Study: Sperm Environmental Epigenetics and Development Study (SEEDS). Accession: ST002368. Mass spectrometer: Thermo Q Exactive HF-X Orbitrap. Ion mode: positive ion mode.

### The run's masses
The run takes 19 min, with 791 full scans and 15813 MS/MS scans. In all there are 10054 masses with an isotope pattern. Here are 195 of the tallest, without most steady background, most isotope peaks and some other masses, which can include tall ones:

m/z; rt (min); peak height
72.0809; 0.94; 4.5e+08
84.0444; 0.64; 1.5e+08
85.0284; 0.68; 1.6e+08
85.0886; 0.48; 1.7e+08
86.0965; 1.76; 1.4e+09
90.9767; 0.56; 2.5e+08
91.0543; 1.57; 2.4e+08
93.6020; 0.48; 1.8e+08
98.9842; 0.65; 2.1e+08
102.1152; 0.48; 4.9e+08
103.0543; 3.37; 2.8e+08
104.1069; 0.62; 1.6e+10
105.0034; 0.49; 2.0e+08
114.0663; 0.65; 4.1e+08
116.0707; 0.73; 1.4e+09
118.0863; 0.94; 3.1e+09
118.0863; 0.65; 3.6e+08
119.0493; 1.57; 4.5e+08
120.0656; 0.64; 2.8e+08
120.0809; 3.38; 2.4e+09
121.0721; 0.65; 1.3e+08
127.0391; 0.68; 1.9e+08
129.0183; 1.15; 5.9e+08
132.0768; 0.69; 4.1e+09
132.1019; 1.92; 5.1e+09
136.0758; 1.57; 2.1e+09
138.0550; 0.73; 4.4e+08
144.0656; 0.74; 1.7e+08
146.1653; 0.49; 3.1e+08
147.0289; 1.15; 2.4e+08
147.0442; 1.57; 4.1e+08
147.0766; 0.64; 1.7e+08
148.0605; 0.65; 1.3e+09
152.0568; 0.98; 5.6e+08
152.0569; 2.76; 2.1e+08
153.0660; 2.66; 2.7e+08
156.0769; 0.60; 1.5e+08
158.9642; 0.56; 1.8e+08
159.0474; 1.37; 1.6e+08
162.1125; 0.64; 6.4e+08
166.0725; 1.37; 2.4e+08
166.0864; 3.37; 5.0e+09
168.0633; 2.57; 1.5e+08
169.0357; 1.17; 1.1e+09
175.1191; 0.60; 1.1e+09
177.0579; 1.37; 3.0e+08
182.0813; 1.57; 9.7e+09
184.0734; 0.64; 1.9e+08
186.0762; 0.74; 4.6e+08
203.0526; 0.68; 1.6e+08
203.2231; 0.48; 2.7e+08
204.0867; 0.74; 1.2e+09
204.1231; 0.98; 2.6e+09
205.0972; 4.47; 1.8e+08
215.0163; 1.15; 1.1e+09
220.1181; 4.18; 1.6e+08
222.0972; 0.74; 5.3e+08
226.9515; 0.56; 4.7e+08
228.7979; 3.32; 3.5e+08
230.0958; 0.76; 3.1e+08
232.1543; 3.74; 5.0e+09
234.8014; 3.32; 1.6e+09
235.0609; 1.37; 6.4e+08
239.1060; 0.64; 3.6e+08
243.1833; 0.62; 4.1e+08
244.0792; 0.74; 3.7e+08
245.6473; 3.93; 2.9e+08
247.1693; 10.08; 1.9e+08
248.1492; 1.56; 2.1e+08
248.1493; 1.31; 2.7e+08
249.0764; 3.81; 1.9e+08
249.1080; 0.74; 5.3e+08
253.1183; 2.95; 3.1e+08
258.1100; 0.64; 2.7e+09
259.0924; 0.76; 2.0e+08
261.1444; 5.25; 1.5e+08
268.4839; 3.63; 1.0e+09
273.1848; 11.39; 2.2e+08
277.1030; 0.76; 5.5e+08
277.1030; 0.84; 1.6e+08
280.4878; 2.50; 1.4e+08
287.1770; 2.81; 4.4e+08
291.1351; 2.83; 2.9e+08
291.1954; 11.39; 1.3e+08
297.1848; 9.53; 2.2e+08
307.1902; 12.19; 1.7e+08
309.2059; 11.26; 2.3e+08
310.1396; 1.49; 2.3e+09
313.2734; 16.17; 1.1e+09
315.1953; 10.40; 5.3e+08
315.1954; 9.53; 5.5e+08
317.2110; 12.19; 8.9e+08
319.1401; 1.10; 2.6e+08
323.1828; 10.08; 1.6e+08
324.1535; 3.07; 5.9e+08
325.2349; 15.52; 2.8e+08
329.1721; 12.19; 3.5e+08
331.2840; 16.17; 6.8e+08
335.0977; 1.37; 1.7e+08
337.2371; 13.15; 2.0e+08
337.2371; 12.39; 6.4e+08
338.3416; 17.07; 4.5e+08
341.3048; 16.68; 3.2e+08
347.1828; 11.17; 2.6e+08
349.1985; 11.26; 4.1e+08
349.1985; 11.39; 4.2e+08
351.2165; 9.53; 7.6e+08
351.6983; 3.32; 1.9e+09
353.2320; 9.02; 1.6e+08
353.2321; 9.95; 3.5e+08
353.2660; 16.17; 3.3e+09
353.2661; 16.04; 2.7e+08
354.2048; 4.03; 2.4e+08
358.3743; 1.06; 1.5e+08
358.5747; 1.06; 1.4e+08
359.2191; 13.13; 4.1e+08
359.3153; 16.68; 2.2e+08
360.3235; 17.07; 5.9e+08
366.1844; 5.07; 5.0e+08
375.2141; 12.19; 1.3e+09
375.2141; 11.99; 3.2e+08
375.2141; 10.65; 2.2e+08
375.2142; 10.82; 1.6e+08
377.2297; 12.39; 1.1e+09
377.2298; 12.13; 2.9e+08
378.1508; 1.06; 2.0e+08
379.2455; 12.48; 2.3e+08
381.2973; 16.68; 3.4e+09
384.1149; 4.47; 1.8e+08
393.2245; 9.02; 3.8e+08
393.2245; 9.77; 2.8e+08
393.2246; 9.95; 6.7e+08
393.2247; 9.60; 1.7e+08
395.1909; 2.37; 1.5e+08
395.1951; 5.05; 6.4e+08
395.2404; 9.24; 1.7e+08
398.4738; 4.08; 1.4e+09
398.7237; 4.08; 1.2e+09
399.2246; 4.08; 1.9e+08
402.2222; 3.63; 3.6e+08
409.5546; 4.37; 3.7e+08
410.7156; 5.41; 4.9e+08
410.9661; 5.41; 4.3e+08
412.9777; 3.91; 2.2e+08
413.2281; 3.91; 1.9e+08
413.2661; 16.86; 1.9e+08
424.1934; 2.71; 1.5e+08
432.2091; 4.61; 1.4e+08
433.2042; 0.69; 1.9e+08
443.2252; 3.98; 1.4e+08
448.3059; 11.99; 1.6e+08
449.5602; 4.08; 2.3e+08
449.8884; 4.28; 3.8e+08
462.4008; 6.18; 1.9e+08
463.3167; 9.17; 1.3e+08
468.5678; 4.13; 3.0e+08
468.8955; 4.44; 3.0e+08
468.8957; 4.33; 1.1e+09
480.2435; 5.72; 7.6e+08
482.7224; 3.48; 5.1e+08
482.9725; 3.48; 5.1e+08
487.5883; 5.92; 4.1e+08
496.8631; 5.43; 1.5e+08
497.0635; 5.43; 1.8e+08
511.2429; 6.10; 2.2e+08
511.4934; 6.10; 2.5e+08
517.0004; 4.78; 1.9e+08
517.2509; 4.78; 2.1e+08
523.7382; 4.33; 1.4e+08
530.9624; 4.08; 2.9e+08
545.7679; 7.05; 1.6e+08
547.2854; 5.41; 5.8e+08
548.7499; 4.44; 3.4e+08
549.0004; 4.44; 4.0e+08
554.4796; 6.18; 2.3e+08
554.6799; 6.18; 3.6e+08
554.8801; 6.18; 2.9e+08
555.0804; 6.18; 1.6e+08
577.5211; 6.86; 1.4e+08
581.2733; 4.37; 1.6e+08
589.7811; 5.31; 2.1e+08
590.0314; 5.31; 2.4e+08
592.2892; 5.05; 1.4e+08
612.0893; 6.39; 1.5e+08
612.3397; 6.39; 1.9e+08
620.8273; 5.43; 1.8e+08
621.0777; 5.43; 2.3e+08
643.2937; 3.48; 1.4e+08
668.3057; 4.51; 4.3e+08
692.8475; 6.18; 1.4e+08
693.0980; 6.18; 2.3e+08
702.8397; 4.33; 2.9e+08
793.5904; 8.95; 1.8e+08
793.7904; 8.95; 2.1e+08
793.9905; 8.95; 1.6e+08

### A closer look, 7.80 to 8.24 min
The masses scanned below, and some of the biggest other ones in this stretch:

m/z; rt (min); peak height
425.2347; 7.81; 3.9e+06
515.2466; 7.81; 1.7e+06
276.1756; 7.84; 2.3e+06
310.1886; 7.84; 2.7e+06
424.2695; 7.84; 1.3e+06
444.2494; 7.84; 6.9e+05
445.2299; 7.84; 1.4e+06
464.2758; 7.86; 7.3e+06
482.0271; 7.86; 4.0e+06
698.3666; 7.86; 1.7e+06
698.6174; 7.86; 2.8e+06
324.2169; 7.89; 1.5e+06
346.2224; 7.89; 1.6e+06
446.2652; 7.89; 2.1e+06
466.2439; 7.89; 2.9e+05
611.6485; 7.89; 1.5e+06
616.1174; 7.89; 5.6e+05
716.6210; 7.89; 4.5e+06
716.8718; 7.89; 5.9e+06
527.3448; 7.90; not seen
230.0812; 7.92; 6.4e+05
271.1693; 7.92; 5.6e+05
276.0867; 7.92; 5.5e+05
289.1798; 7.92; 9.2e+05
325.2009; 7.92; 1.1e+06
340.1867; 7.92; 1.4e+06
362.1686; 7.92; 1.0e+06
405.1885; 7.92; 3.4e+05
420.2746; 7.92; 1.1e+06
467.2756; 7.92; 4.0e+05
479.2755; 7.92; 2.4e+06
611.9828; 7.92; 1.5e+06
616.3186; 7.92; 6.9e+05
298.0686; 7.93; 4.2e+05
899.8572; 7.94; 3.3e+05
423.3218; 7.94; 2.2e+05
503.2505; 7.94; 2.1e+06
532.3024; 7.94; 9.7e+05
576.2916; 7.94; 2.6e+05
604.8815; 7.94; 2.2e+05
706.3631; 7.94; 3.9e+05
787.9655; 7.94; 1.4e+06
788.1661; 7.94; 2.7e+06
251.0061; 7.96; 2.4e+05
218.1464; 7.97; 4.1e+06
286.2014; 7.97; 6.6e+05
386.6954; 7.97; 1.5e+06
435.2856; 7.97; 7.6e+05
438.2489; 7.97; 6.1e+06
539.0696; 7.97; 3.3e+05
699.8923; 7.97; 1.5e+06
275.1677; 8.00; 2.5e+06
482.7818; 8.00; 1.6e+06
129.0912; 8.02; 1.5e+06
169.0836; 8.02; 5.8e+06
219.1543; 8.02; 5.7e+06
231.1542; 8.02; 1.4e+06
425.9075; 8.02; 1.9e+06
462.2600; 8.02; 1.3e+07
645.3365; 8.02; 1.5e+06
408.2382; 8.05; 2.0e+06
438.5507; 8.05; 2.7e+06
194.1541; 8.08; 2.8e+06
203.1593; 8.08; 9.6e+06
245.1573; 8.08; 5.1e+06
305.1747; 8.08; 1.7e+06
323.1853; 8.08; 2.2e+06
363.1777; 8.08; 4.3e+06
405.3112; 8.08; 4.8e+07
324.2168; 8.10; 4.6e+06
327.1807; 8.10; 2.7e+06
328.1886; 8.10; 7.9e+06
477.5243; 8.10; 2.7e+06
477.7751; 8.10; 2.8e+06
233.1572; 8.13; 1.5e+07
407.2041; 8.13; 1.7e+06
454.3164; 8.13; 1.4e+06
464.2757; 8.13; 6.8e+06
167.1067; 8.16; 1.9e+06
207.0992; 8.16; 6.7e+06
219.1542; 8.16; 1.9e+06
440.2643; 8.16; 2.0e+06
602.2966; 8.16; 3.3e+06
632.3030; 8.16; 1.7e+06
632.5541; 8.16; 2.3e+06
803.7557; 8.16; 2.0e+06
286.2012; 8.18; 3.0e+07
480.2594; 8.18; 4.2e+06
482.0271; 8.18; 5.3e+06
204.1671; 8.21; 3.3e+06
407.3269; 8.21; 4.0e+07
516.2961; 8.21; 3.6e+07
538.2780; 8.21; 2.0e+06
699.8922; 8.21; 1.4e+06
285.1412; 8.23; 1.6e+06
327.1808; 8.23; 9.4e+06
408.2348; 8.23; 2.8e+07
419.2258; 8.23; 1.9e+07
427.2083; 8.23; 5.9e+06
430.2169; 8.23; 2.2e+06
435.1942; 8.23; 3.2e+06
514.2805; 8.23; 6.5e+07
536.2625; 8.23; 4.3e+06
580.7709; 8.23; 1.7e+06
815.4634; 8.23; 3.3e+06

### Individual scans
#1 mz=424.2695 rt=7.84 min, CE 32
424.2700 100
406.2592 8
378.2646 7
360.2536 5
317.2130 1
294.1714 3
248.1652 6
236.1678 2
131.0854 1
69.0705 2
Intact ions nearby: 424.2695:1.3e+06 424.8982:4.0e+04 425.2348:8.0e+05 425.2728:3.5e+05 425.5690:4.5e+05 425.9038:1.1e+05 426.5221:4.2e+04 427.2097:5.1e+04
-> C23H38NO6+; most likely C23H37NO6 as [M+H]+. No structure assigned. Estimated probability 0.79.
Annotated peaks:
69.0705 C5H9+
131.0854 C10H11+
248.1652 C15H22NO2+
360.2536 C22H34NO3+ loss of CH2O2 + H2O
378.2646 C22H36NO4+ loss of CH2O2
406.2592 C23H36NO5+ loss of H2O
424.2700 precursor

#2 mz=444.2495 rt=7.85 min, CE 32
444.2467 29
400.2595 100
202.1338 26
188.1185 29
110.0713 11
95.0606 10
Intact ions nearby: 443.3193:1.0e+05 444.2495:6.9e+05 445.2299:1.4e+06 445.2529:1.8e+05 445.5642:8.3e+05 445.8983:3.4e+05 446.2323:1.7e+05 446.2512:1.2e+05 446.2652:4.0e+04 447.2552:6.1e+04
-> Composition C24H34N3O5+; not identified further. This ion alone may not settle the call. Estimated probability 0.95.
Annotated peaks:
95.0606 C5H7N2+
110.0713 C5H8N3+
188.1185 C11H14N3+
202.1338 C12H16N3+
400.2595 C23H34N3O3+ loss of CO2
444.2467 precursor

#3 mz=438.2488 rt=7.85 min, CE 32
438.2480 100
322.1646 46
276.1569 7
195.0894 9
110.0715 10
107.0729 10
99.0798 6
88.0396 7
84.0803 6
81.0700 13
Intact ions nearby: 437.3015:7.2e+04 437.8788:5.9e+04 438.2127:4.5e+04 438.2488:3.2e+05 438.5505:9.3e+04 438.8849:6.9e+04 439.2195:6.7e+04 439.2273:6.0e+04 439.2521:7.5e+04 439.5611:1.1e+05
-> Best ion formula, uncertain: C23H36NO7+. Estimated probability 0.51.
Annotated peaks:
81.0700 C6H9+
84.0803 C5H10N+
88.0396 C3H6NO2+
99.0798 C6H11O+
107.0729 C7H9N+•
195.0894 C10H13NO3+•
322.1646 C17H24NO5+
438.2480 precursor

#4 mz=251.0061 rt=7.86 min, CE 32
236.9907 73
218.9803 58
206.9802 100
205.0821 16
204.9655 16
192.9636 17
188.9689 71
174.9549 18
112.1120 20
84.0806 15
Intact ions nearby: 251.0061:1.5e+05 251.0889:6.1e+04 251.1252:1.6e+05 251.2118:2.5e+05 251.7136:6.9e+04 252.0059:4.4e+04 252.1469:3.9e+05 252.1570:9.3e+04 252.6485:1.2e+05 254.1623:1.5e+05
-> Likely inorganic or metal-containing ion. Estimated probability 0.80. The spectrum may be mixed.

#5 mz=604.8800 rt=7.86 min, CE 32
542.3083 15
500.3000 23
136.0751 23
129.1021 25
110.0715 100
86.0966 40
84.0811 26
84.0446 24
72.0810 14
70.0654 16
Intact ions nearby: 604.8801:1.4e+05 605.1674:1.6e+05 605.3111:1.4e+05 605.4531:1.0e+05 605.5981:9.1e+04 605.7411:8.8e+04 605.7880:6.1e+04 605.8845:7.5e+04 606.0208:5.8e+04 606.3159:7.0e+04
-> Fragments with one fitting formula: 129.1021 C6H13N2O+, 110.0715 C5H8N3+, 86.0966 C5H12N+, 84.0811 C5H10N+, 84.0446 C4H6NO+, 72.0810 C4H10N+, 70.0654 C4H8N+. Often a marker: 110.0715 (histidine immonium), 86.0966 (leucine or isoleucine immonium), 84.0811 (lysine or pipecolate immonium); isomers are possible. The spectrum may be mixed.

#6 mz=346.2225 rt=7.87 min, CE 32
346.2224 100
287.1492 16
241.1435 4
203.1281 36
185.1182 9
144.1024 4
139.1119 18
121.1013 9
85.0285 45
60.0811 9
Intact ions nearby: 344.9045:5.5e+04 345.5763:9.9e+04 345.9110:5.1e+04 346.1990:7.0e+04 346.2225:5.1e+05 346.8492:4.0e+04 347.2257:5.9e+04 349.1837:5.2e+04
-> CAR 10:1;O2, C17H31NO6, [M+H]+; acylcarnitine by its class-specific fragments.
Annotated peaks:
60.0811 C3H10N+
85.0285 C4H5O2+
121.1013 C9H13+
139.1119 C9H15O+
144.1024 C7H14NO2+
185.1182 C10H17O3+
203.1281 C10H19O4+
241.1435 C13H21O4+
287.1492 C14H23O6+ loss of C3H9N
346.2224 precursor

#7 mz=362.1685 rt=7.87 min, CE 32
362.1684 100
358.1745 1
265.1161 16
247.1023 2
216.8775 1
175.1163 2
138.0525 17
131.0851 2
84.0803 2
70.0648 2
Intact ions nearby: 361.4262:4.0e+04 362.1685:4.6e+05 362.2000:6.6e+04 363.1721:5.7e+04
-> C16H25N3NaO5+; most likely C16H25N3O5 as [M+Na]+. No structure assigned. Estimated probability 0.96.
Annotated peaks:
70.0648 C4H8N+
84.0803 C5H10N+
131.0851 C10H11+
138.0525 C5H9NNaO2+
265.1161 C11H18N2NaO4+ loss of C5H7NO
362.1684 precursor
Possible structures for C16H25N3O5 [M+Na]+ (probability):
CCC(C)C(NC(=O)C1CCC(=O)N1)C(=O)N1CCCC1C(=O)O 0.29
CC(C)CC(NC(=O)C1CCC(=O)N1)C(=O)N1CCCC1C(=O)O 0.26
something else 0.45

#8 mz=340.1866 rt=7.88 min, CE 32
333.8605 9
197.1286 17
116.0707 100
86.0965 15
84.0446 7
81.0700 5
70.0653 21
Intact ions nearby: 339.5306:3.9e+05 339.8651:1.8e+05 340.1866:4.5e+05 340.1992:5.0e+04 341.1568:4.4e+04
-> Elutes with scan 7, and the two masses fit one molecule, C16H25N3O5, as [M+Na]+ there and [M+H]+ here. Tentatively CCC(C)C(NC(=O)C1CCC(=O)N1)C(=O)N1CCCC1C(=O)O or a related isomer (C16H25N3O5, [M+H]+). Estimated probability 0.58. The spectrum may be mixed.
Annotated peaks:
70.0653 C4H8N+
81.0700 C6H9+
84.0446 C4H6NO+
86.0965 C5H12N+
116.0707 C5H10NO2+
197.1286 C10H17N2O2+

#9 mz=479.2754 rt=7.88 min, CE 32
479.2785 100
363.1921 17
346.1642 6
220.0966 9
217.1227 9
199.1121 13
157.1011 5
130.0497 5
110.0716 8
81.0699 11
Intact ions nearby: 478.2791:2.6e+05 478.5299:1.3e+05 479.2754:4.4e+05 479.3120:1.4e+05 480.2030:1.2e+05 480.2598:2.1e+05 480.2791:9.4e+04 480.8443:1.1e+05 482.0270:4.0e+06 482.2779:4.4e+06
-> Ranked ion formulas (unconfirmed): C25H39N2O7+, score 0.81. If right, neutral C25H38N2O7, [M+H]+. Under C25H39N2O7+: assigned ions: 363.1921 C19H27N2O5+, 346.1642 C19H24NO5+, 220.0966 C12H14NO3+, 217.1227 C14H17O2+, 199.1121 C14H15O+, 157.1011 C12H13+, 130.0497 C5H8NO3+, 81.0699 C6H9+.

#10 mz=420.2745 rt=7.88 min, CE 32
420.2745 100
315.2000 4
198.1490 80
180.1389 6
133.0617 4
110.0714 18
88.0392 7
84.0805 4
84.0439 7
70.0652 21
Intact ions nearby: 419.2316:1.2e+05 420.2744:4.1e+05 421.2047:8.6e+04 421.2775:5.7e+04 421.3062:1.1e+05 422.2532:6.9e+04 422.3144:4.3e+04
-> Best ion formula, uncertain: C24H38NO5+. Estimated probability 0.66.
Annotated peaks:
70.0652 C4H8N+
84.0439 C4H6NO+
84.0805 C5H10N+
88.0392 C3H6NO2+
180.1389 C11H18NO+
198.1490 C11H20NO2+
420.2745 precursor

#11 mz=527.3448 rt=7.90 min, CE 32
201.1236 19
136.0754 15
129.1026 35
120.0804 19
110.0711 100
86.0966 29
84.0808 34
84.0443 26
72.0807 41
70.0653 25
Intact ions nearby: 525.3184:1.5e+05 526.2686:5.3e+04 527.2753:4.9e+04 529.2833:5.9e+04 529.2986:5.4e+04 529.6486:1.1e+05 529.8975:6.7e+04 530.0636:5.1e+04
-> C26H47N4O7+; most likely C26H46N4O7 as [M+H]+. No structure assigned. This scan alone may not settle the call. Estimated probability 0.89. The spectrum may be mixed.
Annotated peaks:
70.0653 C4H8N+
72.0807 C4H10N+
84.0443 C4H6NO+
84.0808 C5H10N+
86.0966 C5H12N+
110.0711 C5H8N3+
120.0804 C8H10N+
129.1026 C6H13N2O+
136.0754 C8H10NO+
201.1236 C9H17N2O3+

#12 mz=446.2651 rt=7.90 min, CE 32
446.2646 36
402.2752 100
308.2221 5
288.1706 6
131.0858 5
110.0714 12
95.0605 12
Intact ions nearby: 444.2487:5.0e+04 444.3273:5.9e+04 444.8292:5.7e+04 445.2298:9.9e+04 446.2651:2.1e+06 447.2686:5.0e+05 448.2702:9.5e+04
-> Best ion formula, uncertain: C24H36N3O5+. Estimated probability 0.58.
Annotated peaks:
95.0605 C5H7N2+
110.0714 C5H8N3+
131.0858 C10H11+
288.1706 C16H22N3O2+
308.2221 C18H30NO3+
402.2752 C23H36N3O3+ loss of CO2
446.2646 precursor

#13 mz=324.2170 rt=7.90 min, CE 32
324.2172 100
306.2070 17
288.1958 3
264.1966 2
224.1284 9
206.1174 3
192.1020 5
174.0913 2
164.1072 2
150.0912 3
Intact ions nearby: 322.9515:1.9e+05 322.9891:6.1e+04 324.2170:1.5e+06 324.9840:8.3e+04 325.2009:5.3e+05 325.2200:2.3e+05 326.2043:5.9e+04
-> Composition C18H30NO4+; not identified further. Estimated probability 0.99.
Annotated peaks:
150.0912 C9H12NO+
164.1072 C10H14NO+
174.0913 C11H12NO+
192.1020 C11H14NO2+
206.1174 C12H16NO2+
224.1284 C12H18NO3+
264.1966 C16H26NO2+ loss of C2H4O2
288.1958 C18H26NO2+ loss of 2 H2O
306.2070 C18H28NO3+ loss of H2O
324.2172 precursor

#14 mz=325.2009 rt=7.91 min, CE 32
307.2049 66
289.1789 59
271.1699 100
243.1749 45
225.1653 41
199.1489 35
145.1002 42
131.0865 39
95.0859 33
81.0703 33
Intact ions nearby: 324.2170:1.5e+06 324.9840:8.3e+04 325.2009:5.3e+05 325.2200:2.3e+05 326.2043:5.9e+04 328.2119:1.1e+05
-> Precursor loses 2 H2O to 289.1789, 3 H2O to 271.1699. Fragments with one fitting formula: 95.0859 C7H11+, 81.0703 C6H9+.

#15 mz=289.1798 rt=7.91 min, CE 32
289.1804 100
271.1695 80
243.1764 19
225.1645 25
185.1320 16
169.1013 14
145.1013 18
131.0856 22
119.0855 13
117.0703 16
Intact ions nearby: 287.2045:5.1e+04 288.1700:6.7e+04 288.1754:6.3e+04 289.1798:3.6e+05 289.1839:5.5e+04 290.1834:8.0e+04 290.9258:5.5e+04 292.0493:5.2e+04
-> Composition C18H25O3+; not identified further. Estimated probability 0.98.
Annotated peaks:
117.0703 C9H9+
119.0855 C9H11+
131.0856 C10H11+
145.1013 C11H13+
169.1013 C13H13+
185.1320 C14H17+
225.1645 C17H21+ loss of CH2O2 + H2O
271.1695 C18H23O2+ loss of H2O
289.1804 precursor

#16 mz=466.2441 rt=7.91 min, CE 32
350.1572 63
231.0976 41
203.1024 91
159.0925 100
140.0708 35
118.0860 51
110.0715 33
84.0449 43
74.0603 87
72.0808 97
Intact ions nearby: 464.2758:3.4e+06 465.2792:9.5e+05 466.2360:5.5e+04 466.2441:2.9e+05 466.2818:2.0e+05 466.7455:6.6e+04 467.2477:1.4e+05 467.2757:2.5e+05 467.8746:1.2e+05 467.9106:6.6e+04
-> Fragments with one fitting formula: 140.0708 C7H10NO2+, 118.0860 C5H12NO2+, 110.0715 C5H8N3+, 84.0449 C4H6NO+, 74.0603 C3H8NO+, 72.0808 C4H10N+. Often a marker: 110.0715 (histidine immonium), 84.0449 (glutamate or glutamine fragment); isomers are possible. The spectrum may be mixed.

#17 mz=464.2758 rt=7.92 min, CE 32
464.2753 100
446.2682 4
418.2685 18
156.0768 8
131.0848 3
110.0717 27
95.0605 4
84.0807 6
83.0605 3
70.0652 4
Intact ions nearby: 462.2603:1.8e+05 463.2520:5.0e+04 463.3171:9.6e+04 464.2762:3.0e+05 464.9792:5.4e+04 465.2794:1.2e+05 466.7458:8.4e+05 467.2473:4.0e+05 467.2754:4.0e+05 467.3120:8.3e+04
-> Composition C24H38N3O6+; not identified further. This scan alone may not settle the call. Estimated probability 0.94.
Annotated peaks:
70.0652 C4H8N+
83.0605 C4H7N2+
84.0807 C5H10N+
95.0605 C5H7N2+
110.0717 C5H8N3+
131.0848 C10H11+
156.0768 C6H10N3O2+
464.2753 precursor

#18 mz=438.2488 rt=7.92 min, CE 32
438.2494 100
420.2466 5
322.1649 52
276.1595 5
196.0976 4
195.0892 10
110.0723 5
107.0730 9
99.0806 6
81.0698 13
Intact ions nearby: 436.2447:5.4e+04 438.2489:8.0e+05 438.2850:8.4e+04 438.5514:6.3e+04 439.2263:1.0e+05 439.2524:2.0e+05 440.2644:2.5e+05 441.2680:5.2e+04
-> Best ion formula, uncertain: C23H36NO7+. Estimated probability 0.51.
Annotated peaks:
81.0698 C6H9+
99.0806 C6H11O+
107.0730 C7H9N+•
195.0892 C10H13NO3+•
196.0976 C10H14NO3+
276.1595 C16H22NO3+
322.1649 C17H24NO5+
438.2494 precursor

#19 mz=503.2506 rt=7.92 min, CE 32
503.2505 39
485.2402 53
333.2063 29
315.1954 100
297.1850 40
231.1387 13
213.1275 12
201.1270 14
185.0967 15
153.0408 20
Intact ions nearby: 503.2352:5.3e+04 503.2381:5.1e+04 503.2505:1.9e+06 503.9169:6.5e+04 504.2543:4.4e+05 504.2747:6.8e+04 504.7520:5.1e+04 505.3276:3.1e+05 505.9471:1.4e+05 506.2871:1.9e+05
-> Ranked ion formulas (unconfirmed): C25H35N4O7+, score 0.66. If right, neutral C25H34N4O7, [M+H]+. Under C25H35N4O7+: assigned ions: 485.2402 C25H33N4O6+, 333.2063 C20H29O4+, 315.1954 C20H27O3+, 297.1850 C20H25O2+, 231.1387 C15H19O2+, 213.1275 C15H17O+, 201.1270 C14H17O+, 185.0967 C13H13O+, 153.0408 C5H5N4O2+. Precursor loses H2O to 485.2402.

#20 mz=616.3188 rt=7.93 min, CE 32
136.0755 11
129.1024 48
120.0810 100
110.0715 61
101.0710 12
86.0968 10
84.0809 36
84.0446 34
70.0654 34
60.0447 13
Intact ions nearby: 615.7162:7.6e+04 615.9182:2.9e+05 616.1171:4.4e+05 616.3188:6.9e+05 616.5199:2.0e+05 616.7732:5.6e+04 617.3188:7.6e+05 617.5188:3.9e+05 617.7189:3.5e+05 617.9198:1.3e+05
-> Fragments with one fitting formula: 136.0755 C8H10NO+, 129.1024 C6H13N2O+, 120.0810 C8H10N+, 110.0715 C5H8N3+, 101.0710 C4H9N2O+, 86.0968 C5H12N+, 84.0809 C5H10N+, 84.0446 C4H6NO+, 70.0654 C4H8N+, 60.0447 C2H6NO+. Often a marker: 120.0810 (phenylalanine immonium), 110.0715 (histidine immonium), 84.0809 (lysine or pipecolate immonium); isomers are possible. The spectrum may be mixed.

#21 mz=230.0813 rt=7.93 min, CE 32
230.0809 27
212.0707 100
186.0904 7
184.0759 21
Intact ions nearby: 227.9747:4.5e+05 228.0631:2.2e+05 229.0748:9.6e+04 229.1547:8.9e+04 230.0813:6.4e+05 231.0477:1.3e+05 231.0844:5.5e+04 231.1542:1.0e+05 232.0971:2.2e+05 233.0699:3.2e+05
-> Composition C13H12NO3+; not identified further. Estimated probability 0.99.
Annotated peaks:
184.0759 C12H10NO+ loss of CH2O2
212.0707 C13H10NO2+ loss of H2O
230.0809 precursor

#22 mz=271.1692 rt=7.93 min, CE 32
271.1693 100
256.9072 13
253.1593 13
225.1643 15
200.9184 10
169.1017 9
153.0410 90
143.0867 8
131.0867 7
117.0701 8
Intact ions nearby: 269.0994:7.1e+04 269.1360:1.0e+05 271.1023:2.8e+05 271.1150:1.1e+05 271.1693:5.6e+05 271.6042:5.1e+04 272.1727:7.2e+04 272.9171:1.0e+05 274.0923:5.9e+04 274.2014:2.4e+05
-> Appears at about the same time as scan 15, which has this ion among its fragments, so it may be a piece broken off in the ion source. From this scan alone: Best ion formula, uncertain: C18H23O2+.

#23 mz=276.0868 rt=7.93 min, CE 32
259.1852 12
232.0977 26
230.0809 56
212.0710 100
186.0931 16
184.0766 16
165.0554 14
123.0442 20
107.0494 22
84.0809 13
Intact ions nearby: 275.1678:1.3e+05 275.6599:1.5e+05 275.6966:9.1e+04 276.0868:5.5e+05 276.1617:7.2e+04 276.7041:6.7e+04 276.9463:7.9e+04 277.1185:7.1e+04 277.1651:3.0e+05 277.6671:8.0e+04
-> C14H14NO5+; most likely C14H13NO5 as [M+H]+. No structure assigned. Estimated probability 0.89.
Annotated peaks:
107.0494 C7H7O+
123.0442 C7H7O2+
165.0554 C9H9O3+
184.0766 C12H10NO+ loss of C2H4O4
212.0710 C13H10NO2+ loss of CH2O2 + H2O
230.0809 C13H12NO3+ loss of CH2O2
232.0977 C13H14NO3+ loss of CO2

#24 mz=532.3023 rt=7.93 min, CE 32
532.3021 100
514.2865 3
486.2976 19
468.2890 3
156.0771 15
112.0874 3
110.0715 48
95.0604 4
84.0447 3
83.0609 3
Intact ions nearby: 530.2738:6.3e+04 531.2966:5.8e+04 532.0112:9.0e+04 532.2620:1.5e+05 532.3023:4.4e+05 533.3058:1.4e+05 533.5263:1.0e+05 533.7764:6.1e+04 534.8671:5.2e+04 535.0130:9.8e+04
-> Ranked ion formulas (unconfirmed): C28H42N3O7+, score 0.83. If right, neutral C28H41N3O7, [M+H]+. Under C28H42N3O7+: fragment formulas: 486.2976 C27H40N3O5+, 156.0771 C6H10N3O2+, 112.0874 C5H10N3+, 110.0715 C5H8N3+, 95.0604 C5H7N2+, 84.0447 C4H6NO+, 83.0609 C4H7N2+. Precursor loses CH2O2 to 486.2976.

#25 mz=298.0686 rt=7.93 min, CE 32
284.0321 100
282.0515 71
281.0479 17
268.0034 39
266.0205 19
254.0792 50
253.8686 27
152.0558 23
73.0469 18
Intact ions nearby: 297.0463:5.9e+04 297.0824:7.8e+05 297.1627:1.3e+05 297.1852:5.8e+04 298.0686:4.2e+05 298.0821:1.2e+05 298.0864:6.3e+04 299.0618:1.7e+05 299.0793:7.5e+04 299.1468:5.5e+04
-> Composition C14H13NNaO5+; not identified further. This ion alone may not settle the call.

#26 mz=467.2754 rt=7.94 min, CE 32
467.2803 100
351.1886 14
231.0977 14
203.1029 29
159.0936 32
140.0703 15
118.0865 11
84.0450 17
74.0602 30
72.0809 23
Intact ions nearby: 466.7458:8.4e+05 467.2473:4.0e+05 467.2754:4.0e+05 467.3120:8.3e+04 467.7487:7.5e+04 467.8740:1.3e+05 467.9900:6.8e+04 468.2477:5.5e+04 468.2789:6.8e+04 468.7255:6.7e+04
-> Fragments with one fitting formula: 118.0865 C5H12NO2+, 84.0450 C4H6NO+, 74.0602 C3H8NO+, 72.0809 C4H10N+. Often a marker: 84.0450 (glutamate or glutamine fragment); isomers are possible. The spectrum may be mixed.

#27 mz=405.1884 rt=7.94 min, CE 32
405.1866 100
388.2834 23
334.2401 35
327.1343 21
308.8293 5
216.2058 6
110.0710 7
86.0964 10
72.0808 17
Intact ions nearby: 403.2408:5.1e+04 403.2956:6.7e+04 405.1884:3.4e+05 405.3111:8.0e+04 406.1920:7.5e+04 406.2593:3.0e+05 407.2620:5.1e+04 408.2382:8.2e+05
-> Fragments with one fitting formula: 110.0710 C5H8N3+, 86.0964 C5H12N+, 72.0808 C4H10N+. Often a marker: 110.0710 (histidine immonium), 86.0964 (leucine or isoleucine immonium); isomers are possible.

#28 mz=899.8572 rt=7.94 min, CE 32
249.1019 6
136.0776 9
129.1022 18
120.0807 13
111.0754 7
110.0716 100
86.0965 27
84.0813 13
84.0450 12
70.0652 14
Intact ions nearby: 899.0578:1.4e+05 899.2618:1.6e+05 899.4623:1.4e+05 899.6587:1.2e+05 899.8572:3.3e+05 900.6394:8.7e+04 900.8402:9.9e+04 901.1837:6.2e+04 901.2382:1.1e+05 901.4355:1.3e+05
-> Fragments with one fitting formula: 129.1022 C6H13N2O+, 120.0807 C8H10N+, 110.0716 C5H8N3+, 86.0965 C5H12N+, 84.0813 C5H10N+, 84.0450 C4H6NO+, 70.0652 C4H8N+. Often a marker: 110.0716 (histidine immonium), 86.0965 (leucine or isoleucine immonium); isomers are possible. The spectrum may be mixed.

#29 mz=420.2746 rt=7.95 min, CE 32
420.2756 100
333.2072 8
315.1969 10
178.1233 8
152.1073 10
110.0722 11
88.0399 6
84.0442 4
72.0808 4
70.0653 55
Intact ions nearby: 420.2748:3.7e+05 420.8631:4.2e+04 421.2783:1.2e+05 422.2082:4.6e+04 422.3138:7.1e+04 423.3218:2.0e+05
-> Best ion formula, uncertain: C24H38NO5+. Estimated probability 0.83.
Annotated peaks:
70.0653 C4H8N+
72.0808 C4H10N+
84.0442 C4H6NO+
88.0399 C3H6NO2+
152.1073 C9H14NO+
178.1233 C11H16NO+
315.1969 C20H27O3+
333.2072 C20H29O4+ loss of C4H9NO
420.2756 precursor

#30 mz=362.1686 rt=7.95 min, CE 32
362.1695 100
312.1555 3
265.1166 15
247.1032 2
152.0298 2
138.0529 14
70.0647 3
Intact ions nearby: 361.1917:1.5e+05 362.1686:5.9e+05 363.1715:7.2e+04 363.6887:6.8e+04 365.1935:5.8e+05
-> Comes out with scan 8, and the two masses fit one molecule, C16H25N3O5, as [M+H]+ there and [M+Na]+ here. That would make the ion C16H25N3NaO5+.
Annotated peaks:
70.0647 C4H8N+
138.0529 C5H9NNaO2+
265.1166 C11H18N2NaO4+ loss of C5H7NO
312.1555 C14H22N3O5+ loss of C2H3Na
362.1695 precursor
Possible structures for C16H25N3O5 [M+Na]+ (probability):
CCC(C)C(NC(=O)C1CCC(=O)N1)C(=O)N1CCCC1C(=O)O 0.29
CC(C)CC(NC(=O)C1CCC(=O)N1)C(=O)N1CCCC1C(=O)O 0.26
something else 0.45

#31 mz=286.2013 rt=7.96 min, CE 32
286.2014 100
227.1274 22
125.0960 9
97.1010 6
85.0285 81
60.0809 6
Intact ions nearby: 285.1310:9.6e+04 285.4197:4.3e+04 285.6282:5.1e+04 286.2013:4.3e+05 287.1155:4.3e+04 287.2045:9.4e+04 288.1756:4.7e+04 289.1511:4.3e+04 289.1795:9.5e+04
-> Composition C15H28NO4+; not identified further. Estimated probability 1.00. Likely class: Fatty Acyls.
Annotated peaks:
60.0809 C3H10N+
85.0285 C4H5O2+
97.1010 C7H13+
125.0960 C8H13O+
227.1274 C12H19O4+ loss of C3H9N
286.2014 precursor

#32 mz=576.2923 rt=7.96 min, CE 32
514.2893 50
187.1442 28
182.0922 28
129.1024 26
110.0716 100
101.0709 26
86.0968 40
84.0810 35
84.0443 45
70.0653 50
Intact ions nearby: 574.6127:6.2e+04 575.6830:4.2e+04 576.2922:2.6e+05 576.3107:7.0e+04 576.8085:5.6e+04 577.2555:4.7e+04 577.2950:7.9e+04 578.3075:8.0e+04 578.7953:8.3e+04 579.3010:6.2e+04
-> Fragments with one fitting formula: 129.1024 C6H13N2O+, 110.0716 C5H8N3+, 101.0709 C4H9N2O+, 86.0968 C5H12N+, 84.0810 C5H10N+, 84.0443 C4H6NO+, 70.0653 C4H8N+. Often a marker: 110.0716 (histidine immonium), 86.0968 (leucine or isoleucine immonium), 84.0810 (lysine or pipecolate immonium); isomers are possible.

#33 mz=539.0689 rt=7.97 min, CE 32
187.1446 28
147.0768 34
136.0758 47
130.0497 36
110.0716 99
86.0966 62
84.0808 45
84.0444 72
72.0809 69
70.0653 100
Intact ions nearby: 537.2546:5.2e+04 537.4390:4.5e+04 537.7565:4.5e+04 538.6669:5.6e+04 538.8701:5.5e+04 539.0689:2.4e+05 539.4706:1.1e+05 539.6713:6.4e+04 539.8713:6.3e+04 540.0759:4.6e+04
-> Ranked ion formulas (unconfirmed): C15H21N6O12P2+, score 0.26. Fragments with one fitting formula: 147.0768 C5H11N2O3+, 136.0758 C8H10NO+, 130.0497 C5H8NO3+, 110.0716 C5H8N3+, 86.0966 C5H12N+, 84.0808 C5H10N+, 84.0444 C4H6NO+, 72.0809 C4H10N+, 70.0653 C4H8N+. Often a marker: 136.0758 (tyrosine immonium), 110.0716 (histidine immonium), 86.0966 (leucine or isoleucine immonium); isomers are possible. The spectrum may be mixed.

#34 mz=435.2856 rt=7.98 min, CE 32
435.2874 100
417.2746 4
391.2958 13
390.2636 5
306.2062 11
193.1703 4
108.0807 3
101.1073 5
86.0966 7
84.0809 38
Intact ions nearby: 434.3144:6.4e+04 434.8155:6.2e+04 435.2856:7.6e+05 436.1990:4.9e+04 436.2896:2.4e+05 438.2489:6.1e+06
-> Best ion formula, uncertain: C24H39N2O5+. This ion alone may not settle the call. Estimated probability 0.52.
Annotated peaks:
84.0809 C5H10N+
86.0966 C5H12N+
101.1073 C5H13N2+
108.0807 C7H10N+
193.1703 C12H21N2+
306.2062 C18H28NO3+
390.2636 C23H36NO4+ loss of CH3NO
391.2958 C23H39N2O3+ loss of CO2
417.2746 C24H37N2O4+ loss of H2O
435.2874 precursor

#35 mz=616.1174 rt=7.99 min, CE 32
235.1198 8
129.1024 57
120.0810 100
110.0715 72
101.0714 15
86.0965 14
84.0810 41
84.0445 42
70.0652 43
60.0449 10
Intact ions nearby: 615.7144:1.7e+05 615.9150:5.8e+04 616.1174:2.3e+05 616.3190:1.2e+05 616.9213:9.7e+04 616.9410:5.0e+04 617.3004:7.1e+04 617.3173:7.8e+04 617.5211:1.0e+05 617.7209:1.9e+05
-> Fragments with one fitting formula: 129.1024 C6H13N2O+, 120.0810 C8H10N+, 110.0715 C5H8N3+, 101.0714 C4H9N2O+, 86.0965 C5H12N+, 84.0810 C5H10N+, 84.0445 C4H6NO+, 70.0652 C4H8N+, 60.0449 C2H6NO+. Often a marker: 120.0810 (phenylalanine immonium), 110.0715 (histidine immonium), 84.0810 (lysine or pipecolate immonium); isomers are possible. The spectrum may be mixed.

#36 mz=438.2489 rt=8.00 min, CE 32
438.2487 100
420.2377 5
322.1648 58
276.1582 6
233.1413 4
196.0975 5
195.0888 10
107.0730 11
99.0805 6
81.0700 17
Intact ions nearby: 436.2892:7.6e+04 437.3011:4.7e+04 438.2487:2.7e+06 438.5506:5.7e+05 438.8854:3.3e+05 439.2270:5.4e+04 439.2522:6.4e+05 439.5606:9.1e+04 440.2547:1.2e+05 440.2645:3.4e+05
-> Best ion formula, uncertain: C23H36NO7+. Estimated probability 0.51.
Annotated peaks:
81.0700 C6H9+
99.0805 C6H11O+
107.0730 C7H9N+•
195.0888 C10H13NO3+•
196.0975 C10H14NO3+
322.1648 C17H24NO5+
420.2377 C23H34NO6+ loss of H2O
438.2487 precursor

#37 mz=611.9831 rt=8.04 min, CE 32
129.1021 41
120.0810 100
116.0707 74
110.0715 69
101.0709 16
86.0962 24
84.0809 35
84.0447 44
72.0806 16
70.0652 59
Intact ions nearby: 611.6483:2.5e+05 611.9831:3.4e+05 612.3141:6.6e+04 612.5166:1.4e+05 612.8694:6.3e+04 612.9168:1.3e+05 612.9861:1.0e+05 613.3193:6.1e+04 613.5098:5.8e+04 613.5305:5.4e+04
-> Fragments with one fitting formula: 129.1021 C6H13N2O+, 120.0810 C8H10N+, 116.0707 C5H10NO2+, 110.0715 C5H8N3+, 101.0709 C4H9N2O+, 86.0962 C5H12N+, 84.0809 C5H10N+, 84.0447 C4H6NO+, 72.0806 C4H10N+, 70.0652 C4H8N+. Often a marker: 120.0810 (phenylalanine immonium), 110.0715 (histidine immonium), 86.0962 (leucine or isoleucine immonium); isomers are possible. The spectrum may be mixed.

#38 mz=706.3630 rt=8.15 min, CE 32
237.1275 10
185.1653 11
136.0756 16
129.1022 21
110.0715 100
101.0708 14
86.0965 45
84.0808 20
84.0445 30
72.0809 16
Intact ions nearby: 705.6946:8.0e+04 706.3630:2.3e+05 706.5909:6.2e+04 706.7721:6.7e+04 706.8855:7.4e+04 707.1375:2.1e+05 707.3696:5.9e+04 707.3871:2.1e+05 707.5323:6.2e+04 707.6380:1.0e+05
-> Fragments with one fitting formula: 136.0756 C8H10NO+, 129.1022 C6H13N2O+, 110.0715 C5H8N3+, 101.0708 C4H9N2O+, 86.0965 C5H12N+, 84.0808 C5H10N+, 84.0445 C4H6NO+, 72.0809 C4H10N+. Often a marker: 136.0756 (tyrosine immonium), 110.0715 (histidine immonium), 86.0965 (leucine or isoleucine immonium); isomers are possible. The spectrum may be mixed.

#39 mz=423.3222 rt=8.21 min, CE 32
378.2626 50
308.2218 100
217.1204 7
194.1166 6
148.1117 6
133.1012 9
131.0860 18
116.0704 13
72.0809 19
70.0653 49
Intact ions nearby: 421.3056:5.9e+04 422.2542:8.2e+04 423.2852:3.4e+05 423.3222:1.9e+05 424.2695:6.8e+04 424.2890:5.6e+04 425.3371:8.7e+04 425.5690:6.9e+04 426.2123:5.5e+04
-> Fragments with one fitting formula: 148.1117 C10H14N+, 133.1012 C10H13+, 131.0860 C10H11+, 116.0704 C5H10NO2+, 72.0809 C4H10N+, 70.0653 C4H8N+. Often a marker: 70.0653 (proline immonium); isomers are possible. The spectrum may be mixed.

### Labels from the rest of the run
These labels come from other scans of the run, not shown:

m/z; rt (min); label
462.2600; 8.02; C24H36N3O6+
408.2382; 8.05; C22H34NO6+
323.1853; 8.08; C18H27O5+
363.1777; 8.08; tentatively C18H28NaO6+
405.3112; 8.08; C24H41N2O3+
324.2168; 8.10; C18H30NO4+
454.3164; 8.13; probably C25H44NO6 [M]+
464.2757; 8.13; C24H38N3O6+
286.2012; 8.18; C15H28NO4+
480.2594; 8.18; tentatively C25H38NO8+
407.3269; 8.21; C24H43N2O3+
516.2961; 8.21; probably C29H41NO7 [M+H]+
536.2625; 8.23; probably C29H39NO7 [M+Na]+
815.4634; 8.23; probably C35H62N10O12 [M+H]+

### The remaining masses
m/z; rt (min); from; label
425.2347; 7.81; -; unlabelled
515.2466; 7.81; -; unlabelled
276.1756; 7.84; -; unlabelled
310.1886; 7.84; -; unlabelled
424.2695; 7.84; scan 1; probably C23H37NO6 [M+H]+
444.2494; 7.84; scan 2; probably C24H34N3O5+
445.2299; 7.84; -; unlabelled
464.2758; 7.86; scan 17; probably C24H38N3O6+
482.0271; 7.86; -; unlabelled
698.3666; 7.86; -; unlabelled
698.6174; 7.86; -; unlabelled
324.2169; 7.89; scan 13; C18H30NO4+
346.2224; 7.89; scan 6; CAR 10:1;O2, C17H31NO6 [M+H]+
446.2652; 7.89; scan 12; tentatively C24H36N3O5+
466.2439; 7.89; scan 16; unlabelled
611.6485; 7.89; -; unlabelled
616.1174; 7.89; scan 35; unlabelled
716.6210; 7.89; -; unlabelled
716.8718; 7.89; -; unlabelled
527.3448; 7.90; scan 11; probably C26H46N4O7 [M+H]+ (the spectrum may be mixed) (not in the survey scan, so doubtful)
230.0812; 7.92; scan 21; C13H12NO3+
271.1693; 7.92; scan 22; tentatively C18H23O2+
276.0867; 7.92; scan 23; probably C14H13NO5 [M+H]+
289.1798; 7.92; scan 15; C18H25O3+
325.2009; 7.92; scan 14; unlabelled
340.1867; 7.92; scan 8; tentatively CCC(C)C(NC(=O)C1CCC(=O)N1)C(=O)N1CCCC1C(=O)O or an isomer, C16H25N3O5 [M+H]+ (the spectrum may be mixed)
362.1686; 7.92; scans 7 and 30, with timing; probably [M+Na]+ of the molecule that gives 340.1867 (tentatively CCC(C)C(NC(=O)C1CCC(=O)N1)C(=O)N1CCCC1C(=O)O or an isomer)
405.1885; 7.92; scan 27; unlabelled
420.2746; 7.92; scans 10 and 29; tentatively C24H38NO5+
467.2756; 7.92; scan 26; unlabelled
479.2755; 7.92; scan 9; unlabelled
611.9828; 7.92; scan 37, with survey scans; probably an isotope peak of 611.6485
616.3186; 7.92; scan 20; unlabelled
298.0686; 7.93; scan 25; probably C14H13NNaO5+
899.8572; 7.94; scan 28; unlabelled
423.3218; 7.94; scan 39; unlabelled
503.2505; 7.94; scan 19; unlabelled
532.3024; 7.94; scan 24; unlabelled
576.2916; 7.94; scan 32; unlabelled
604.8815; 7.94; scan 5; unlabelled
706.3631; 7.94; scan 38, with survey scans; probably an isotope peak of 706.0291
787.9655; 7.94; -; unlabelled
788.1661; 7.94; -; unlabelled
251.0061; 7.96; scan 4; probably an inorganic or metal-containing ion
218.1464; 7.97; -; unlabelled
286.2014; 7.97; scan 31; C15H28NO4+
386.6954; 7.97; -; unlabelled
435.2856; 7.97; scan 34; tentatively C24H39N2O5+
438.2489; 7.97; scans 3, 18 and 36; tentatively C23H36NO7+
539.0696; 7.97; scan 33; unlabelled
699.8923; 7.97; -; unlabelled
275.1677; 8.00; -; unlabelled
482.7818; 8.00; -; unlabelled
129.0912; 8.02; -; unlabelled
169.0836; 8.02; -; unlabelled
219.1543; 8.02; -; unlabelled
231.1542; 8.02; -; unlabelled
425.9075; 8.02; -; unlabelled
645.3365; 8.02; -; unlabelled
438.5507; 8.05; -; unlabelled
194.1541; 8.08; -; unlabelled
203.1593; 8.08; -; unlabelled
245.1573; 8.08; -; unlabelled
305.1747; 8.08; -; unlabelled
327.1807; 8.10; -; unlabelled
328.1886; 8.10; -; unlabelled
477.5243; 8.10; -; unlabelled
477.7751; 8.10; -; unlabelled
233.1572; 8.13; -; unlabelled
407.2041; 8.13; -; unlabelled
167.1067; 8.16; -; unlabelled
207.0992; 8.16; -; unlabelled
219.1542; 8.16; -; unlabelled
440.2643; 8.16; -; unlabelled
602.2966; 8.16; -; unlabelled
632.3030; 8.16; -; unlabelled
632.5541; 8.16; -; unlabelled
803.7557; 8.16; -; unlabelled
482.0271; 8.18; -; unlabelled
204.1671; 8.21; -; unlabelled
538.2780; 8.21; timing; probably [M+Na]+ of the molecule that gives 516.2961 (C29H41NO7)
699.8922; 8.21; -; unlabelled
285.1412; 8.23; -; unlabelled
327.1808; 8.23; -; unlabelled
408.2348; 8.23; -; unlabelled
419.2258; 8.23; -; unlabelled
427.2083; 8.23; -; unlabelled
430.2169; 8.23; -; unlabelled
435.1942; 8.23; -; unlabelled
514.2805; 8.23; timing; probably [M+H]+ of the molecule that gives 536.2625 (C29H39NO7)
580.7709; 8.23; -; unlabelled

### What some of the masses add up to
- At 7.92 min, 2 masses probably come from one molecule, tentatively CCC(C)C(NC(=O)C1CCC(=O)N1)C(=O)N1CCCC1C(=O)O or an isomer (C16H25N3O5): 340.1867 [M+H]+ and 362.1686 [M+Na]+.
- At 8.21 min, 2 masses probably come from one molecule, C29H41NO7: 516.2961 [M+H]+ and 538.2780 [M+Na]+.
- At 8.23 min, 2 masses probably come from one molecule, C29H39NO7: 536.2625 [M+Na]+ and 514.2805 [M+H]+.